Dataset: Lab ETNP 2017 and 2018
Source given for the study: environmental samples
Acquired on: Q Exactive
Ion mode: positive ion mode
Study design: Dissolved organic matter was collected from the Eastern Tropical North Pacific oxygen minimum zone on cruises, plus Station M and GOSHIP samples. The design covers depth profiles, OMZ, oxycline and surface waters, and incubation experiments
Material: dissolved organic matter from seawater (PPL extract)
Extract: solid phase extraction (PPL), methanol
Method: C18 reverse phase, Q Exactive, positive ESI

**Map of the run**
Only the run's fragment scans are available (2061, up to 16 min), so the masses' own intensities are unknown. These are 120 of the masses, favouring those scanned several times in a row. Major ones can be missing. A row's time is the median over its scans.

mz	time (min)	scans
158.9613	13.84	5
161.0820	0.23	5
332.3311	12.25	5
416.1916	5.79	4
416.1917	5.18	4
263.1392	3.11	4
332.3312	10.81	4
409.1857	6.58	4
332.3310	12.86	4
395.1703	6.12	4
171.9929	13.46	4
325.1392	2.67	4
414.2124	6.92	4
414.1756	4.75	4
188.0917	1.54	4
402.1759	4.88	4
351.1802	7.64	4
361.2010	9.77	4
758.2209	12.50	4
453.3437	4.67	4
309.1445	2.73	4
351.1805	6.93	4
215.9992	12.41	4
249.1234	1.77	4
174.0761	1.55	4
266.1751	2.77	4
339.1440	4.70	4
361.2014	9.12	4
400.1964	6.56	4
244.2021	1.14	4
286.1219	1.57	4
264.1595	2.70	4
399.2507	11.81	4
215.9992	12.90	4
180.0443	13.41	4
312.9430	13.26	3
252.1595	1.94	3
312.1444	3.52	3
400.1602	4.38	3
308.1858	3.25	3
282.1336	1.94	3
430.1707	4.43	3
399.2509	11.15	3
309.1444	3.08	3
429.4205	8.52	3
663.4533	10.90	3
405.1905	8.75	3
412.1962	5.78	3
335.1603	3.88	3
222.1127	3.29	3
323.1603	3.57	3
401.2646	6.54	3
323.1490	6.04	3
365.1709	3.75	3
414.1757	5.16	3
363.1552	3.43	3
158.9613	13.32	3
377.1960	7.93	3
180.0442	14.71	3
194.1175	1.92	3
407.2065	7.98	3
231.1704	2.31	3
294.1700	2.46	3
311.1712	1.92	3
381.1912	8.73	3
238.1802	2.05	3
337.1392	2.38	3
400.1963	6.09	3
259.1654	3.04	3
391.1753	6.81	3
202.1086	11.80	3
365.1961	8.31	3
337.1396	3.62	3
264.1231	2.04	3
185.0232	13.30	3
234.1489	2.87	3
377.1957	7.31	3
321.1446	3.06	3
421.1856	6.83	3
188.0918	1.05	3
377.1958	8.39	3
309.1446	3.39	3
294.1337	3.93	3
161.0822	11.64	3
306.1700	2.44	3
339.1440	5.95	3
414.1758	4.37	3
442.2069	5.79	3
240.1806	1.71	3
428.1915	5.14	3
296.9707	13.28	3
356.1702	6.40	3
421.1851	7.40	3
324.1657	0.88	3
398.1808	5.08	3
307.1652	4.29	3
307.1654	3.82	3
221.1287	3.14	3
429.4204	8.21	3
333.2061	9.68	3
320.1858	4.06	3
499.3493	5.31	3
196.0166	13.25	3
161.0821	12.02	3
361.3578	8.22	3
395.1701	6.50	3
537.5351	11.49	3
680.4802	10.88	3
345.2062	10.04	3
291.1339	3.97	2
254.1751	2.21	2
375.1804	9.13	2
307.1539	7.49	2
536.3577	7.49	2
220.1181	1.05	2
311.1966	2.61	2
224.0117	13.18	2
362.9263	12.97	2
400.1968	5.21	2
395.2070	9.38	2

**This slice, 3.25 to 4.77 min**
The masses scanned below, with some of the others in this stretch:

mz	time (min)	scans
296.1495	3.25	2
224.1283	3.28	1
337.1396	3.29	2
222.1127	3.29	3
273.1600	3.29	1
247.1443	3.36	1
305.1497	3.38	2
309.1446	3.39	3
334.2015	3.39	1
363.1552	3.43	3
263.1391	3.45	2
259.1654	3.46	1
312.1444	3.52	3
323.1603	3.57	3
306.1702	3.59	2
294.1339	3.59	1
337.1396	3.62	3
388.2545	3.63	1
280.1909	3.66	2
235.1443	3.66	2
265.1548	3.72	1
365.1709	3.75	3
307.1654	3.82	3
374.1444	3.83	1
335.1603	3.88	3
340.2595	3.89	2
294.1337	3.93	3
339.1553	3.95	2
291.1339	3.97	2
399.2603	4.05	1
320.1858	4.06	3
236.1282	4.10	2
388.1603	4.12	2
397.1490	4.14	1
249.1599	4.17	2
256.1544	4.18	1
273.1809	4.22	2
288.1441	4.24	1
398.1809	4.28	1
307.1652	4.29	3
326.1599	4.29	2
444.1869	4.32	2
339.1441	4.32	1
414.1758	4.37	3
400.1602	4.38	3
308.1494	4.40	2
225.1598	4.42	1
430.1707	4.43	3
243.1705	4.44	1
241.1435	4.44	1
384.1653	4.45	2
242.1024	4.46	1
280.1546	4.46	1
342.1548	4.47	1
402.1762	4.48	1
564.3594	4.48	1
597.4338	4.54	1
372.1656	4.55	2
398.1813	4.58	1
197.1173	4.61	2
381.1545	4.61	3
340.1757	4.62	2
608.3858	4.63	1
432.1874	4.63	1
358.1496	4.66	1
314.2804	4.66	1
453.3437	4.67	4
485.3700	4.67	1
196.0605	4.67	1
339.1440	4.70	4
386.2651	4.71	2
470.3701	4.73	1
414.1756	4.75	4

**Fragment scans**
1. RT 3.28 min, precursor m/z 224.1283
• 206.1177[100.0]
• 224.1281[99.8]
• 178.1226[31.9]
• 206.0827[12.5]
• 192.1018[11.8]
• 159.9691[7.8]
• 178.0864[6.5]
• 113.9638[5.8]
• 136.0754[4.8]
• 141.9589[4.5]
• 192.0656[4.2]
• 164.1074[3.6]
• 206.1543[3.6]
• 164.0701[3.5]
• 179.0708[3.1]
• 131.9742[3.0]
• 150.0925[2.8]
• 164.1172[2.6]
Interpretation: Ion formula C12H18NO3+; adduct and structure open.
Peak assignments: 224.1281: precursor | 206.1177: C12H16NO2+ (H2O lost) | 192.1018: C11H14NO2+ (CH4O lost) | 178.1226: C11H16NO+ (CH2O2 lost) | 178.0864: C10H12NO2+ (C2H6O lost) | 136.0754: C8H10NO+ (C4H8O2 lost)

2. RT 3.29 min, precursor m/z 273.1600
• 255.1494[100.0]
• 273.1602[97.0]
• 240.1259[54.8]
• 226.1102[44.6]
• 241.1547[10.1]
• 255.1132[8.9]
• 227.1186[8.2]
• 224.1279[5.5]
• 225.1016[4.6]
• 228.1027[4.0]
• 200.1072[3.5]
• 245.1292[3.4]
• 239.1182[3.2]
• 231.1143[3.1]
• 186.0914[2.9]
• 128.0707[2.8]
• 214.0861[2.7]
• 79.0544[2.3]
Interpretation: Likely formula C16H20N2O2 ([M+H]+, ion C16H21N2O2+).
Peak assignments: 273.1602: precursor | 255.1494: C16H19N2O+ (H2O lost) | 240.1259: C15H16N2O+• | 227.1186: C14H15N2O+ (C2H6O lost) | 226.1102: C14H14N2O+• | 225.1016: C14H13N2O+

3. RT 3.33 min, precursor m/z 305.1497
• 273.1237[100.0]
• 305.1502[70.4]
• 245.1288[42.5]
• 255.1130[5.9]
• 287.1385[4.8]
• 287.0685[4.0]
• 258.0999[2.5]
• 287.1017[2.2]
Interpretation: Ion formula C16H21N2O4+; adduct and structure open.
Peak assignments: 305.1502: precursor | 287.1385: C16H19N2O3+ (H2O lost) | 273.1237: C15H17N2O3+ (CH4O lost) | 255.1130: C15H15N2O2+ | 245.1288: C14H17N2O2+ (C2H4O2 lost)

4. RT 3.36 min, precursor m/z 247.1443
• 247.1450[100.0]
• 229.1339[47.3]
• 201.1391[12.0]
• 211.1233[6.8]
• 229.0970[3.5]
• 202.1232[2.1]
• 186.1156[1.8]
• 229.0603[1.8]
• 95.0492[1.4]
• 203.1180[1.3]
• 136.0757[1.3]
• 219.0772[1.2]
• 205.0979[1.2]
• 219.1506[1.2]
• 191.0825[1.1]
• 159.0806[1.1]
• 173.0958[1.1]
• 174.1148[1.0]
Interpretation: Ion formula C14H19N2O2+; adduct and structure open.
Peak assignments: 247.1450: precursor | 229.1339: C14H17N2O+ (H2O lost) | 211.1233: C14H15N2+ (2 H2O lost) | 202.1232: C13H16NO+ (CH3NO lost) | 201.1391: C13H17N2+ (CH2O2 lost)

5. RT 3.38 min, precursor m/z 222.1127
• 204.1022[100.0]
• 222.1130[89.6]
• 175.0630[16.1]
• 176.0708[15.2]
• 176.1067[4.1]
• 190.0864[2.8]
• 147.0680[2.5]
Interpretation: Likely formula C12H15NO3 ([M+H]+, ion C12H16NO3+).
Peak assignments: 222.1130: precursor | 204.1022: C12H14NO2+ (H2O lost) | 176.1067: C11H14NO+ (CH2O2 lost) | 176.0708: C10H10NO2+ (C2H6O lost) | 175.0630: C10H9NO2+•

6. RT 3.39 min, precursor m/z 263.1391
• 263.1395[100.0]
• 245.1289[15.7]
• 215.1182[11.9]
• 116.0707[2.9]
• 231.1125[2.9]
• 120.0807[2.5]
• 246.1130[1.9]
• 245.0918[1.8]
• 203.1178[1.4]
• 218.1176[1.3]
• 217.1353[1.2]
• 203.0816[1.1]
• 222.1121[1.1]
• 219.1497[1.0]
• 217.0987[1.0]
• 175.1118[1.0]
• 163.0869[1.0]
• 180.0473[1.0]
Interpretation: Ion formula C14H19N2O3+; adduct and structure open.
Peak assignments: 263.1395: precursor | 246.1130: C14H16NO3+ (NH3 lost) | 245.1289: C14H17N2O2+ (H2O lost) | 231.1125: C13H15N2O2+ (CH4O lost) | 222.1121: C12H16NO3+ (C2H3N lost) | 219.1497: C13H19N2O+ (CO2 lost) | 218.1176: C13H16NO2+ (CH3NO lost) | 215.1182: C13H15N2O+ (CH4O2 lost) | 203.1178: C12H15N2O+ (C2H4O2 lost) | 203.0816: C11H11N2O2+ (C3H8O lost) | 175.1118: C12H15O+ (C2H4N2O2 lost) | 163.0869: C9H11N2O+ (C5H8O2 lost) | 120.0807: C8H10N+ (C6H9NO3 lost) | 116.0707: C5H10NO2+ (C9H9NO lost)

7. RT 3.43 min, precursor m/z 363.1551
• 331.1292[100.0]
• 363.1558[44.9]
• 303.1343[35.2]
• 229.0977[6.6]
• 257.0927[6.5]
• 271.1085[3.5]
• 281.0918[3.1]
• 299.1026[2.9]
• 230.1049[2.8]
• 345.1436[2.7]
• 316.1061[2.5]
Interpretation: Likely formula C18H22N2O6 ([M+H]+, ion C18H23N2O6+).
Peak assignments: 363.1558: precursor | 331.1292: C17H19N2O5+ (CH4O lost) | 303.1343: C16H19N2O4+ (C2H4O2 lost) | 257.0927: C14H13N2O3+ (C4H10O3 lost) | 229.0977: C13H13N2O2+ (C5H10O4 lost)

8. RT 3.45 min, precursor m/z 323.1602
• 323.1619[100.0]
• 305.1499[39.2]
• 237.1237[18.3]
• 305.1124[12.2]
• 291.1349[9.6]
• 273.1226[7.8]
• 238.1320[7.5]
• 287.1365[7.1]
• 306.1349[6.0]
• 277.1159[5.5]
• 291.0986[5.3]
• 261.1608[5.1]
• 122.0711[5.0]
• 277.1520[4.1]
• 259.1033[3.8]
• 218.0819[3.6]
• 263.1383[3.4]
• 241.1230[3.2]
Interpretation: Ion formula C16H23N2O5+; adduct and structure open.
Peak assignments: 323.1619: precursor | 305.1499: C16H21N2O4+ (H2O lost) | 291.1349: C15H19N2O4+ (CH4O lost) | 273.1226: C15H17N2O3+ | 263.1383: C14H19N2O3+ (C2H4O2 lost) | 261.1608: C15H21N2O2+ (CH2O3 lost) | 238.1320: C12H18N2O3+• | 237.1237: C12H17N2O3+ (C4H6O2 lost) | 218.0819: C12H12NO3+ (C4H11NO2 lost)

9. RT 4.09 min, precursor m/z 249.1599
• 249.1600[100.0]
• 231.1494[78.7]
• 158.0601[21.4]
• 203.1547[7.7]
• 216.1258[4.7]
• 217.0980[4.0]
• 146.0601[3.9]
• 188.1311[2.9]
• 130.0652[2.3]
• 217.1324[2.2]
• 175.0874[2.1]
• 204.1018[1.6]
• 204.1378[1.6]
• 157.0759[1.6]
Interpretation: Ion formula probably C14H21N2O2+.
Peak assignments: 249.1600: precursor | 231.1494: C14H19N2O+ (H2O lost) | 203.1547: C13H19N2+ (CH2O2 lost) | 146.0601: C9H8NO+ (C5H13NO lost)

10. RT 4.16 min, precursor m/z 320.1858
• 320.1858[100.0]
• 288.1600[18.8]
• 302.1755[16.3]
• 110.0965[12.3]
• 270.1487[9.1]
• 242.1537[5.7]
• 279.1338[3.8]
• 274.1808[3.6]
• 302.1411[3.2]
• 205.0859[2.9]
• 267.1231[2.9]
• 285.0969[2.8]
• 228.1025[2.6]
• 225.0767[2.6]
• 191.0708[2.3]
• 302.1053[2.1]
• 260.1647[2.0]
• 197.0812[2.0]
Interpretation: Ion formula C18H26NO4+; adduct and structure open.
Peak assignments: 320.1858: precursor | 302.1755: C18H24NO3+ (H2O lost) | 288.1600: C17H22NO3+ (CH4O lost) | 274.1808: C17H24NO2+ (CH2O2 lost) | 270.1487: C17H20NO2+ | 260.1647: C16H22NO2+ (C2H4O2 lost) | 242.1537: C16H20NO+ (C2H6O3 lost) | 205.0859: C12H13O3+ (C6H13NO lost) | 197.0812: C10H13O4+ (C8H13N lost) | 191.0708: C11H11O3+ (C7H15NO lost) | 110.0965: C7H12N+

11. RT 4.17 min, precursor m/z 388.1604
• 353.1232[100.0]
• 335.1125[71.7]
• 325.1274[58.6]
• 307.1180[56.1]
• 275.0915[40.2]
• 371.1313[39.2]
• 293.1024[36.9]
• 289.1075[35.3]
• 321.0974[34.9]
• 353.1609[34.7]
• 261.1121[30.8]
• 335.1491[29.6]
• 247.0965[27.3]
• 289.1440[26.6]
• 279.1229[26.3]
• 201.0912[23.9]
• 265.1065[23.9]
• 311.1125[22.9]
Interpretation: Likely formula C17H22O9 ([M+NH4]+, ion C17H26NO9+). Likely class: Prenol lipids.
Peak assignments: 353.1232: C17H21O8+ (H2O + NH3 lost) | 335.1125: C17H19O7+ (2 H2O + NH3 lost) | 325.1274: C16H21O7+ (CH5NO2 lost) | 321.0974: C16H17O7+ | 311.1125: C15H19O7+ (C2H7NO2 lost) | 307.1180: C16H19O6+ | 293.1024: C15H17O6+ | 289.1075: C16H17O5+ | 279.1229: C15H19O5+ (C2H7NO4 lost) | 275.0915: C15H15O5+ | 265.1065: C14H17O5+ (C3H9NO4 lost) | 261.1121: C15H17O4+ | 247.0965: C14H15O4+ | 201.0912: C13H13O2+

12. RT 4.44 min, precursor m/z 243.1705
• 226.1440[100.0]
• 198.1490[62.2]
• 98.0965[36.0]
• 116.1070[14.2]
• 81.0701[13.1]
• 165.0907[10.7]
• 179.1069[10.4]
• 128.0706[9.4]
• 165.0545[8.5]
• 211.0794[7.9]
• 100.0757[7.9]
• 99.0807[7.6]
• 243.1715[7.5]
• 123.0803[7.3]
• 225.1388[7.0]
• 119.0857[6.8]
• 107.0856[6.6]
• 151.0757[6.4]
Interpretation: Likely formula C12H22N2O3 ([M+H]+, ion C12H23N2O3+).
Peak assignments: 243.1715: precursor | 226.1440: C12H20NO3+ (NH3 lost) | 198.1490: C11H20NO2+ (CH3NO lost) | 179.1069: C11H15O2+ | 165.0907: C10H13O2+ | 151.0757: C9H11O2+ | 128.0706: C6H10NO2+ (C6H13NO lost) | 123.0803: C8H11O+ (C4H12N2O2 lost) | 119.0857: C9H11+ | 116.1070: C6H14NO+ (C6H9NO2 lost) | 107.0856: C8H11+ (C4H12N2O3 lost) | 100.0757: C5H10NO+ (C7H13NO2 lost) | 99.0807: C6H11O+ (C6H12N2O2 lost) | 98.0965: C6H12N+ (C6H11NO3 lost) | 81.0701: C6H9+ (C6H14N2O3 lost)

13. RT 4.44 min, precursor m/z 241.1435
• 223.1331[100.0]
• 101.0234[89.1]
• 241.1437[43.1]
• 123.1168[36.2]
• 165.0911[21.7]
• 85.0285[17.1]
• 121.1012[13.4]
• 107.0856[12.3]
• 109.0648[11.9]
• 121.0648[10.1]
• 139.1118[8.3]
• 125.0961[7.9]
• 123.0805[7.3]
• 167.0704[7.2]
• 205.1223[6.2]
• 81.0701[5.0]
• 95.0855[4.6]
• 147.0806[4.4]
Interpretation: Likely formula C13H20O4 ([M+H]+, ion C13H21O4+).
Peak assignments: 241.1437: precursor | 223.1331: C13H19O3+ (H2O lost) | 205.1223: C13H17O2+ (2 H2O lost) | 167.0704: C9H11O3+ (C4H10O lost) | 165.0911: C10H13O2+ (C3H8O2 lost) | 147.0806: C10H11O+ | 139.1118: C9H15O+ (C4H6O3 lost) | 125.0961: C8H13O+ (C5H8O3 lost) | 123.1168: C9H15+ (C4H6O4 lost) | 123.0805: C8H11O+ (C5H10O3 lost) | 121.1012: C9H13+ (C4H8O4 lost) | 121.0648: C8H9O+ (C5H12O3 lost) | 109.0648: C7H9O+ (C6H12O3 lost) | 107.0856: C8H11+ (C5H10O4 lost) | 101.0234: C4H5O3+ (C9H16O lost) | 95.0855: C7H11+ (C6H10O4 lost) | 85.0285: C4H5O2+ (C9H16O2 lost) | 81.0701: C6H9+ (C7H12O4 lost)

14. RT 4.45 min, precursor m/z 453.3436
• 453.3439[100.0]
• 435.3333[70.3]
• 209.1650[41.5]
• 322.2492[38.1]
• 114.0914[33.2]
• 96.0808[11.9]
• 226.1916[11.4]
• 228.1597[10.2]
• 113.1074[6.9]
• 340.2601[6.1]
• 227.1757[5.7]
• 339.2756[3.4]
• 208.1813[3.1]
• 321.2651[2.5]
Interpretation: Ion formula C24H45N4O4+; adduct and structure open. Likely class: Lactams.
Peak assignments: 453.3439: precursor | 435.3333: C24H43N4O3+ (H2O lost) | 340.2601: C18H34N3O3+ (C6H11NO lost) | 339.2756: C18H35N4O2+ (C6H10O2 lost) | 322.2492: C18H32N3O2+ (C6H13NO2 lost) | 228.1597: C12H22NO3+ | 227.1757: C12H23N2O2+ | 226.1916: C12H24N3O+ | 209.1650: C12H21N2O+ | 208.1813: C12H22N3+ | 114.0914: C6H12NO+ | 113.1074: C6H13N2+ | 96.0808: C6H10N+

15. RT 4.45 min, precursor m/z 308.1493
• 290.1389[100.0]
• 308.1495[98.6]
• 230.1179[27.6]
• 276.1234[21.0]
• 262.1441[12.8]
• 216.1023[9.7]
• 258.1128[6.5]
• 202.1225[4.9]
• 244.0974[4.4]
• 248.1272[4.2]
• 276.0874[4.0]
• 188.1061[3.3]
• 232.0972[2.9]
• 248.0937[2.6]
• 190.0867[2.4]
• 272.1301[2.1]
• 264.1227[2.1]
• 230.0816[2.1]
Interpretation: Ion formula C16H22NO5+; adduct and structure open.
Peak assignments: 308.1495: precursor | 290.1389: C16H20NO4+ (H2O lost) | 276.1234: C15H18NO4+ (CH4O lost) | 262.1441: C15H20NO3+ (CH2O2 lost) | 258.1128: C15H16NO3+ | 248.1272: C14H18NO3+ (C2H4O2 lost) | 244.0974: C14H14NO3+ | 230.1179: C14H16NO2+ (C2H6O3 lost) | 216.1023: C13H14NO2+ (C3H8O3 lost) | 202.1225: C13H16NO+ (C3H6O4 lost)

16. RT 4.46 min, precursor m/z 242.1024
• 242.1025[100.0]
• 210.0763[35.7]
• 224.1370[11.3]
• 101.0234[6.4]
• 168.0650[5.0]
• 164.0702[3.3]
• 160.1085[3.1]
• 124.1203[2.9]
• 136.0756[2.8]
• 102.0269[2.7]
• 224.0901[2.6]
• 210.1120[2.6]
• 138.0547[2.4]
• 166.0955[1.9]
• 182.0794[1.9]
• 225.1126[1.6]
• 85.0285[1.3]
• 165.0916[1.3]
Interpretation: Ion formula C11H16NO5+; adduct and structure open.
Structure candidates for C11H15NO5 [M+H]+, most likely first: Pestalotiopsoid A, COC(=O)CCN1C(=O)C(=C(C)C)C(O)C1=O, p=0.06 | Methyl 2-amino-3,4,5-trimethoxybenzoate, COC(=O)c1cc(OC)c(OC)c(OC)c1N, p=0.03 | COC(O)c1c(COC(C)=O)cnc(C)c1O (in silico), p=0.03 | none of these, p=0.88
Peak assignments: 242.1025: precursor | 210.0763: C10H12NO4+ (CH4O lost) | 168.0650: C8H10NO3+ (C3H6O2 lost) | 164.0702: C9H10NO2+ (C2H6O3 lost) | 138.0547: C7H8NO2+ (C4H8O3 lost) | 136.0756: C8H10NO+ (C3H6O4 lost) | 101.0234: C4H5O3+ (C7H11NO2 lost)

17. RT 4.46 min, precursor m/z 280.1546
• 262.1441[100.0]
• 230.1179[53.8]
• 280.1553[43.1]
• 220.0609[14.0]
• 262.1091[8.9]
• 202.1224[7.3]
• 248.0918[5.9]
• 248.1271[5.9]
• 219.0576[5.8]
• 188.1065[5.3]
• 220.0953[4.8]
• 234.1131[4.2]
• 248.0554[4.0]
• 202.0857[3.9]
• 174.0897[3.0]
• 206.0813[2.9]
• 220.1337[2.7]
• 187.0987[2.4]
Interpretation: Ion formula C15H22NO4+; adduct and structure open. Possibly formed in the source.
Peak assignments: 280.1553: precursor | 262.1441: C15H20NO3+ (H2O lost) | 234.1131: C13H16NO3+ (C2H6O lost) | 230.1179: C14H16NO2+ | 202.1224: C13H16NO+ (C2H6O3 lost) | 188.1065: C12H14NO+ (C3H8O3 lost)

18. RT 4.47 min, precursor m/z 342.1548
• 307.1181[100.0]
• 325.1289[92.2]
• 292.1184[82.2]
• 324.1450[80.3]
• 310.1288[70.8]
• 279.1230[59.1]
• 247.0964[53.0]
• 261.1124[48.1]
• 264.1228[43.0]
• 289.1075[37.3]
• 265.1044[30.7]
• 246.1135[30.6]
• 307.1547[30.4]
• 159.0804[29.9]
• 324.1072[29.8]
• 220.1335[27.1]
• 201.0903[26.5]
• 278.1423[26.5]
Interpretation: Ion formula C16H24NO7+; adduct and structure open.
Peak assignments: 325.1289: C16H21O7+ (NH3 lost) | 324.1450: C16H22NO6+ (H2O lost) | 310.1288: C15H20NO6+ (CH4O lost) | 307.1181: C16H19O6+ (H2O + NH3 lost) | 292.1184: C15H18NO5+ | 289.1075: C16H17O5+ (2 H2O + NH3 lost) | 279.1230: C15H19O5+ (CH5NO2 lost) | 264.1228: C14H18NO4+ (C2H6O3 lost) | 261.1124: C15H17O4+ | 247.0964: C14H15O4+ | 246.1135: C14H16NO3+ | 220.1335: C13H18NO2+ (C3H6O5 lost) | 201.0903: C13H13O2+ | 159.0804: C11H11O+ (C5H13NO6 lost)

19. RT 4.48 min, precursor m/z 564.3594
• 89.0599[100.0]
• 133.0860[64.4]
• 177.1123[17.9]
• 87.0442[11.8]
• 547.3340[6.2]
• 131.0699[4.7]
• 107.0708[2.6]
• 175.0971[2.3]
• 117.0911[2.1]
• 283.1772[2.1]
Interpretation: [M+NH4]+ of dodecaethylene glycol (C24H50O13); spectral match. OCCOCCOCCOCCOCCOCCOCCOCCOCCOCCOCCOCCO. Belongs to Organooxygen compounds.
Peak assignments: 547.3340: C24H51O13+ (NH3 lost) | 177.1123: C8H17O4+ | 175.0971: C8H15O4+ | 133.0860: C6H13O3+ | 131.0699: C6H11O3+ | 117.0911: C6H13O2+ | 89.0599: C4H9O2+ | 87.0442: C4H7O2+

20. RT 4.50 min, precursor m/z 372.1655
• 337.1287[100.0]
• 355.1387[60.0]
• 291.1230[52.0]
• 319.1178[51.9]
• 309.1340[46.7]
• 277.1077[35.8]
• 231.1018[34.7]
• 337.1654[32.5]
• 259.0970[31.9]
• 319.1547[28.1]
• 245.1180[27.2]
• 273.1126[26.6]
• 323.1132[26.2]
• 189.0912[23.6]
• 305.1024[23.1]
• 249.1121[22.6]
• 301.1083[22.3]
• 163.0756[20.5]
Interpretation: Ion formula C17H26NO8+; adduct and structure open.
Peak assignments: 355.1387: C17H23O8+ (NH3 lost) | 337.1287: C17H21O7+ (H2O + NH3 lost) | 323.1132: C16H19O7+ | 319.1178: C17H19O6+ (2 H2O + NH3 lost) | 309.1340: C16H21O6+ (CH5NO2 lost) | 305.1024: C16H17O6+ | 291.1230: C16H19O5+ | 277.1077: C15H17O5+ | 273.1126: C16H17O4+ | 259.0970: C15H15O4+ | 249.1121: C14H17O4+ (C3H9NO4 lost) | 245.1180: C15H17O3+ | 231.1018: C14H15O3+ | 189.0912: C12H13O2+ (C5H13NO6 lost) | 163.0756: C10H11O2+

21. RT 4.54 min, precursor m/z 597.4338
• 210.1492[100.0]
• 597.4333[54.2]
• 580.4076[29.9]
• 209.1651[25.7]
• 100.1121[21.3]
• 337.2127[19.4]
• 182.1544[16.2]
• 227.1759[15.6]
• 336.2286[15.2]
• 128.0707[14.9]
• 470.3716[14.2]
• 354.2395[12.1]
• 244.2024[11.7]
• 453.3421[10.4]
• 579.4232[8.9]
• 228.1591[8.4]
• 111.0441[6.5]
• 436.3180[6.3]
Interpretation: Likely formula C30H56N6O6 ([M+H]+, ion C30H57N6O6+). Likely class: Fatty Acyls.
Structure candidates for C30H56N6O6 [M+H]+, most likely first: NC(=O)CCCCC(=O)NCCCCCCNC(=O)CCCCC(=O)NCCCCCCNC(=O)CCCCC(N)=O (in silico), p=0.14 | none of these, p=0.86
Peak assignments: 597.4333: precursor | 580.4076: C30H54N5O6+ (NH3 lost) | 579.4232: C30H55N6O5+ (H2O lost) | 436.3180: C24H42N3O4+ (C6H15N3O2 lost) | 354.2395: C18H32N3O4+ | 337.2127: C18H29N2O4+ | 336.2286: C18H30N3O3+ | 244.2024: C12H26N3O2+ | 228.1591: C12H22NO3+ | 227.1759: C12H23N2O2+ | 210.1492: C12H20NO2+ | 209.1651: C12H21N2O+ | 182.1544: C11H20NO+ | 128.0707: C6H10NO2+ | 111.0441: C6H7O2+ | 100.1121: C6H14N+

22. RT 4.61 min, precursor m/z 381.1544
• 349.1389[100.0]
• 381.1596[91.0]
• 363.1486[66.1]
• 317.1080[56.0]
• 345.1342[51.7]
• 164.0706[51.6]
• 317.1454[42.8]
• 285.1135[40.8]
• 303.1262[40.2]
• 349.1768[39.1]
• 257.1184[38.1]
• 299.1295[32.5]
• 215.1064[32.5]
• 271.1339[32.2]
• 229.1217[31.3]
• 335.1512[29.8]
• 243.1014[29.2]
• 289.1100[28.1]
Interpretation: Neutral losses: 2 H2O to 345.1342. Formula: undetermined. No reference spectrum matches.

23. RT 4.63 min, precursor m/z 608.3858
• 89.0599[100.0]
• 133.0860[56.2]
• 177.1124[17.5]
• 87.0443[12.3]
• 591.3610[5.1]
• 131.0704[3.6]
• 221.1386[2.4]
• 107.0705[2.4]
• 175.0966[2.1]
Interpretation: Tentative: HO-PEG13-OH (C26H54O14, [M+NH4]+), OCCOCCOCCOCCOCCOCCOCCOCCOCCOCCOCCOCCOCCO, or a close isomer.
Peak assignments: 221.1386: C10H21O5+ | 177.1124: C8H17O4+ | 133.0860: C6H13O3+ | 89.0599: C4H9O2+ | 87.0443: C4H7O2+

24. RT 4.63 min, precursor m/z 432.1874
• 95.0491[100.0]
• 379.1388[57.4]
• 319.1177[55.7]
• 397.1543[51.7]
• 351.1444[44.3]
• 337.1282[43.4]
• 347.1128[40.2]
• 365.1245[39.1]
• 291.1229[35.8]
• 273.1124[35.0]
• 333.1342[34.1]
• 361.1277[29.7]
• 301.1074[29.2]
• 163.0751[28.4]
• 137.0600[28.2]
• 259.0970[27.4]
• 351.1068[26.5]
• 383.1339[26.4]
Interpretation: Likely formula C19H26O10 ([M+NH4]+, ion C19H30NO10+).
Peak assignments: 383.1339: C18H23O9+ | 379.1388: C19H23O8+ (2 H2O + NH3 lost) | 361.1277: C19H21O7+ | 351.1444: C18H23O7+ | 351.1068: C17H19O8+ | 347.1128: C18H19O7+ | 337.1282: C17H21O7+ | 333.1342: C18H21O6+ | 319.1177: C17H19O6+ | 301.1074: C17H17O5+ | 291.1229: C16H19O5+ | 273.1124: C16H17O4+ | 163.0751: C10H11O2+ | 137.0600: C8H9O2+ | 95.0491: C6H7O+

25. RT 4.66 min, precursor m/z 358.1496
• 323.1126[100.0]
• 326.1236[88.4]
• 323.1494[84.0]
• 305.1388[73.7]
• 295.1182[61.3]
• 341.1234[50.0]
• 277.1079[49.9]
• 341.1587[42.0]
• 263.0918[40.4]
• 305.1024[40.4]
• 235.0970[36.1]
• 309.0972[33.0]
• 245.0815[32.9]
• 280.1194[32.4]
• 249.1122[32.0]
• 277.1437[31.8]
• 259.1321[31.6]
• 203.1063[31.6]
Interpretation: Ion formula C16H24NO8+; adduct and structure open.
Peak assignments: 341.1234: C16H21O8+ (NH3 lost) | 326.1236: C15H20NO7+ (CH4O lost) | 323.1126: C16H19O7+ (H2O + NH3 lost) | 309.0972: C15H17O7+ | 305.1024: C16H17O6+ (2 H2O + NH3 lost) | 295.1182: C15H19O6+ (CH5NO2 lost) | 277.1079: C15H17O5+ | 263.0918: C14H15O5+ | 249.1122: C14H17O4+ (C2H7NO4 lost) | 245.0815: C14H13O4+ | 235.0970: C13H15O4+ (C3H9NO4 lost) | 203.1063: C13H15O2+ (C3H9NO6 lost)

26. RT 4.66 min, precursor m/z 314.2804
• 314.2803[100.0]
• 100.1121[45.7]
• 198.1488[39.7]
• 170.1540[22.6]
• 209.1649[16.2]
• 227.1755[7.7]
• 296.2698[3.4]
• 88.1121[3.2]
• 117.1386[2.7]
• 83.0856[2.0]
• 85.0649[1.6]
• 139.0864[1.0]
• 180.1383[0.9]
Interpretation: Likely formula C17H35N3O2 ([M+H]+, ion C17H36N3O2+).
Structure candidates for C17H35N3O2 [M+H]+, most likely first: CCCCCNC(=O)CCCCC(=O)NCCCCCCN (in silico), p=0.20 | none of these, p=0.80
Peak assignments: 314.2803: precursor | 296.2698: C17H34N3O+ (H2O lost) | 227.1755: C12H23N2O2+ (C5H13N lost) | 198.1488: C11H20NO2+ (C6H16N2 lost) | 170.1540: C10H20NO+ (C7H16N2O lost) | 117.1386: C6H17N2+ (C11H19NO2 lost) | 100.1121: C6H14N+ | 88.1121: C5H14N+ | 83.0856: C6H11+

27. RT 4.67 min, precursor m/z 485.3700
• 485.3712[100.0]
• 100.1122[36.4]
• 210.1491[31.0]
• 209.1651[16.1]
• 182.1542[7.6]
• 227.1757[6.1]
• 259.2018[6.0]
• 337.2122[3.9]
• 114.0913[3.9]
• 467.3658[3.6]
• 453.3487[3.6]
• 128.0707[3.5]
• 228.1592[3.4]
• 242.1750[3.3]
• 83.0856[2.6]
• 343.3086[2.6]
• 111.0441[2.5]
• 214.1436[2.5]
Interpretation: Likely formula C25H48N4O5 ([M+H]+, ion C25H49N4O5+).
Peak assignments: 485.3712: precursor | 259.2018: C13H27N2O3+ | 242.1750: C13H24NO3+ | 228.1592: C12H22NO3+ | 227.1757: C12H23N2O2+ | 214.1436: C11H20NO3+ | 210.1491: C12H20NO2+ | 209.1651: C12H21N2O+ | 182.1542: C11H20NO+ | 128.0707: C6H10NO2+ | 114.0913: C6H12NO+ | 111.0441: C6H7O2+ | 100.1122: C6H14N+ | 83.0856: C6H11+

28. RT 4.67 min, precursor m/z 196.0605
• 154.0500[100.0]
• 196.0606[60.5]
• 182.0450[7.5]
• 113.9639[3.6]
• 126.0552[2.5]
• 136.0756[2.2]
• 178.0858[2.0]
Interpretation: Ion formula C9H10NO4+; adduct and structure open. Likely class: Pyridines and derivatives.
Peak assignments: 196.0606: precursor | 182.0450: C8H8NO4+ (CH2 lost) | 154.0500: C7H8NO3+ (C2H2O lost)

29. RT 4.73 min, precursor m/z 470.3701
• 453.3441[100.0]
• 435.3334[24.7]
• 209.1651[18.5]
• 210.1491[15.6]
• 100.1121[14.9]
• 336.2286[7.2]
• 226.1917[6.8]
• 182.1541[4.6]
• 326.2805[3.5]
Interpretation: [M+NH4]+ of C24H44N4O4; best candidate, uncertain: O=C1CCCCC(=O)NCCCCCCNC(=O)CCCCC(=O)NCCCCCCN1.
Structure candidates for C24H44N4O4 [M+NH4]+, most likely first: O=C1CCCCC(=O)NCCCCCCNC(=O)CCCCC(=O)NCCCCCCN1, p=0.68 | none of these, p=0.32
Peak assignments: 453.3441: C24H45N4O4+ (NH3 lost) | 435.3334: C24H43N4O3+ (H2O + NH3 lost) | 226.1917: C12H24N3O+ | 210.1491: C12H20NO2+ | 209.1651: C12H21N2O+ | 182.1541: C11H20NO+ | 100.1121: C6H14N+

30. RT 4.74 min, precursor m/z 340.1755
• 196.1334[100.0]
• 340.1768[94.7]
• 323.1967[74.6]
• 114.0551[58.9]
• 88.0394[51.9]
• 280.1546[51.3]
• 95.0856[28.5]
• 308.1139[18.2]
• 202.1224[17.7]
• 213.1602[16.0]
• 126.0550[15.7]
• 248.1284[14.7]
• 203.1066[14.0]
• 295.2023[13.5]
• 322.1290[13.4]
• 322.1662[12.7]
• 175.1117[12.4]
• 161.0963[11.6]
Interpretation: Ion formula C17H26NO6+; adduct and structure open.
Peak assignments: 340.1768: precursor | 280.1546: C15H22NO4+ (C2H4O2 lost) | 248.1284: C14H18NO3+ (C3H8O3 lost) | 203.1066: C13H15O2+ (C4H11NO4 lost) | 202.1224: C13H16NO+ (C4H10O5 lost) | 196.1334: C11H18NO2+ (C6H8O4 lost) | 175.1117: C12H15O+ (C5H11NO5 lost) | 161.0963: C11H13O+ (C6H13NO5 lost) | 126.0550: C6H8NO2+ | 114.0551: C5H8NO2+ | 95.0856: C7H11+ | 88.0394: C3H6NO2+

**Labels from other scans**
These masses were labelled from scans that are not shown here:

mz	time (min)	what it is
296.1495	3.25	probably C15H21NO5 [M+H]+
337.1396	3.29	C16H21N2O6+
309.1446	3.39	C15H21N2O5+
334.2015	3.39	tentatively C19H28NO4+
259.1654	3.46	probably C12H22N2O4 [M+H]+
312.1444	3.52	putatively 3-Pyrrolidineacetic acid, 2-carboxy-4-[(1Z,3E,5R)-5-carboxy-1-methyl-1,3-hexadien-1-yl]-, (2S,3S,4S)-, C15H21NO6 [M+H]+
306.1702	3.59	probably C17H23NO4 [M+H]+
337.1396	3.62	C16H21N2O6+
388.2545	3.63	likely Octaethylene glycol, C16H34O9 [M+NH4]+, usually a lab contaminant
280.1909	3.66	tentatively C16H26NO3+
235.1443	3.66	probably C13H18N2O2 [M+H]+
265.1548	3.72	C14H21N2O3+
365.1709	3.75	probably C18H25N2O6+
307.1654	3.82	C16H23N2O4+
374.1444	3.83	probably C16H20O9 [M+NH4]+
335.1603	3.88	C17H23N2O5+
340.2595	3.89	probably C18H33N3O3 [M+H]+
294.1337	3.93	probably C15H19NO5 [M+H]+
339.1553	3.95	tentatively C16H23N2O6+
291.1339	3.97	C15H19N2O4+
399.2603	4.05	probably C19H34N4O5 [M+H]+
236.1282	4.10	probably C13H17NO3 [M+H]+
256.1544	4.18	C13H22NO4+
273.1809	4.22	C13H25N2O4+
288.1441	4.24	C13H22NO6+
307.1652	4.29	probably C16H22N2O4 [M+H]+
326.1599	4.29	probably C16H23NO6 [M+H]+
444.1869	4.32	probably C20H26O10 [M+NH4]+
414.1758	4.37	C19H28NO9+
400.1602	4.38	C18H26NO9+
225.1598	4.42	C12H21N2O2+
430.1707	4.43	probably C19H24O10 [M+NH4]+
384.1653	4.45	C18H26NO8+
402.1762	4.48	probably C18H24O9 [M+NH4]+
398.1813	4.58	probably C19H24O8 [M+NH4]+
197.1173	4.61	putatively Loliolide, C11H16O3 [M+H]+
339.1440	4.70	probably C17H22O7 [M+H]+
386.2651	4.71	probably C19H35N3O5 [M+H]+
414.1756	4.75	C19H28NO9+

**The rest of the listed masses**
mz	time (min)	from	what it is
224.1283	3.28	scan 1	C12H18NO3+
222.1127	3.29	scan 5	probably C12H15NO3 [M+H]+
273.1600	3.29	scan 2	probably C16H20N2O2 [M+H]+
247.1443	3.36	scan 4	C14H19N2O2+
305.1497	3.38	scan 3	C16H21N2O4+
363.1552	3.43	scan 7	probably C18H22N2O6 [M+H]+
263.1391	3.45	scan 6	C14H19N2O3+
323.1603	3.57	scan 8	C16H23N2O5+
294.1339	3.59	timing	probably [M+H-H2O]+ of the molecule that gives 312.1444 (C15H21NO6)
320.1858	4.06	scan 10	C18H26NO4+
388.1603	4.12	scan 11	probably C17H22O9 [M+NH4]+
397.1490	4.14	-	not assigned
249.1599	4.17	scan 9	tentatively C14H21N2O2+
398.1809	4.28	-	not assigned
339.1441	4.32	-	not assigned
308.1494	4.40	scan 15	C16H22NO5+
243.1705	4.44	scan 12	probably C12H22N2O3 [M+H]+
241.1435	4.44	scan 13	probably C13H20O4 [M+H]+
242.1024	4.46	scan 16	C11H16NO5+
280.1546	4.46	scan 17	C15H22NO4+
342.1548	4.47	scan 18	C16H24NO7+
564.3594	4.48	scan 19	putatively dodecaethylene glycol, C24H50O13 [M+NH4]+, usually a lab contaminant
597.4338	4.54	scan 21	probably C30H56N6O6 [M+H]+
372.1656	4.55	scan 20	C17H26NO8+
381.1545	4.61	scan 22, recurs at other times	not assigned (perhaps background, or a peak's tail)
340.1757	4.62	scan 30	C17H26NO6+
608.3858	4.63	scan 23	tentatively HO-PEG13-OH or an isomer, C26H54O14 [M+NH4]+, usually a lab contaminant
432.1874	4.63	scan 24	probably C19H26O10 [M+NH4]+
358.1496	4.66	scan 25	C16H24NO8+
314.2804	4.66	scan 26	probably C17H35N3O2 [M+H]+
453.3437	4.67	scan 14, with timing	probably [M+H]+ of the molecule that gives 470.3701 (tentatively O=C1CCCCC(=O)NCCCCCCNC(=O)CCCCC(=O)NCCCCCCN1), usually a lab contaminant
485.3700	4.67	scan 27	probably C25H48N4O5 [M+H]+
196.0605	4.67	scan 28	C9H10NO4+
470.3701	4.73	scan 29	tentatively O=C1CCCCC(=O)NCCCCCCNC(=O)CCCCC(=O)NCCCCCCN1, C24H44N4O4 [M+NH4]+, usually a lab contaminant

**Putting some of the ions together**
- At 3.52 min, 2 masses probably come from one molecule, putatively 3-Pyrrolidineacetic acid, 2-carboxy-4-[(1Z,3E,5R)-5-carboxy-1-methyl-1,3-hexadien-1-yl]-, (2S,3S,4S)- (C15H21NO6): 312.1444 [M+H]+ and 294.1339 [M+H-H2O]+.
- At 4.73 min, 2 masses probably come from one molecule, tentatively O=C1CCCCC(=O)NCCCCCCNC(=O)CCCCC(=O)NCCCCCCN1 (C24H44N4O4), usually a lab contaminant: 470.3701 [M+NH4]+ and 453.3437 [M+H]+.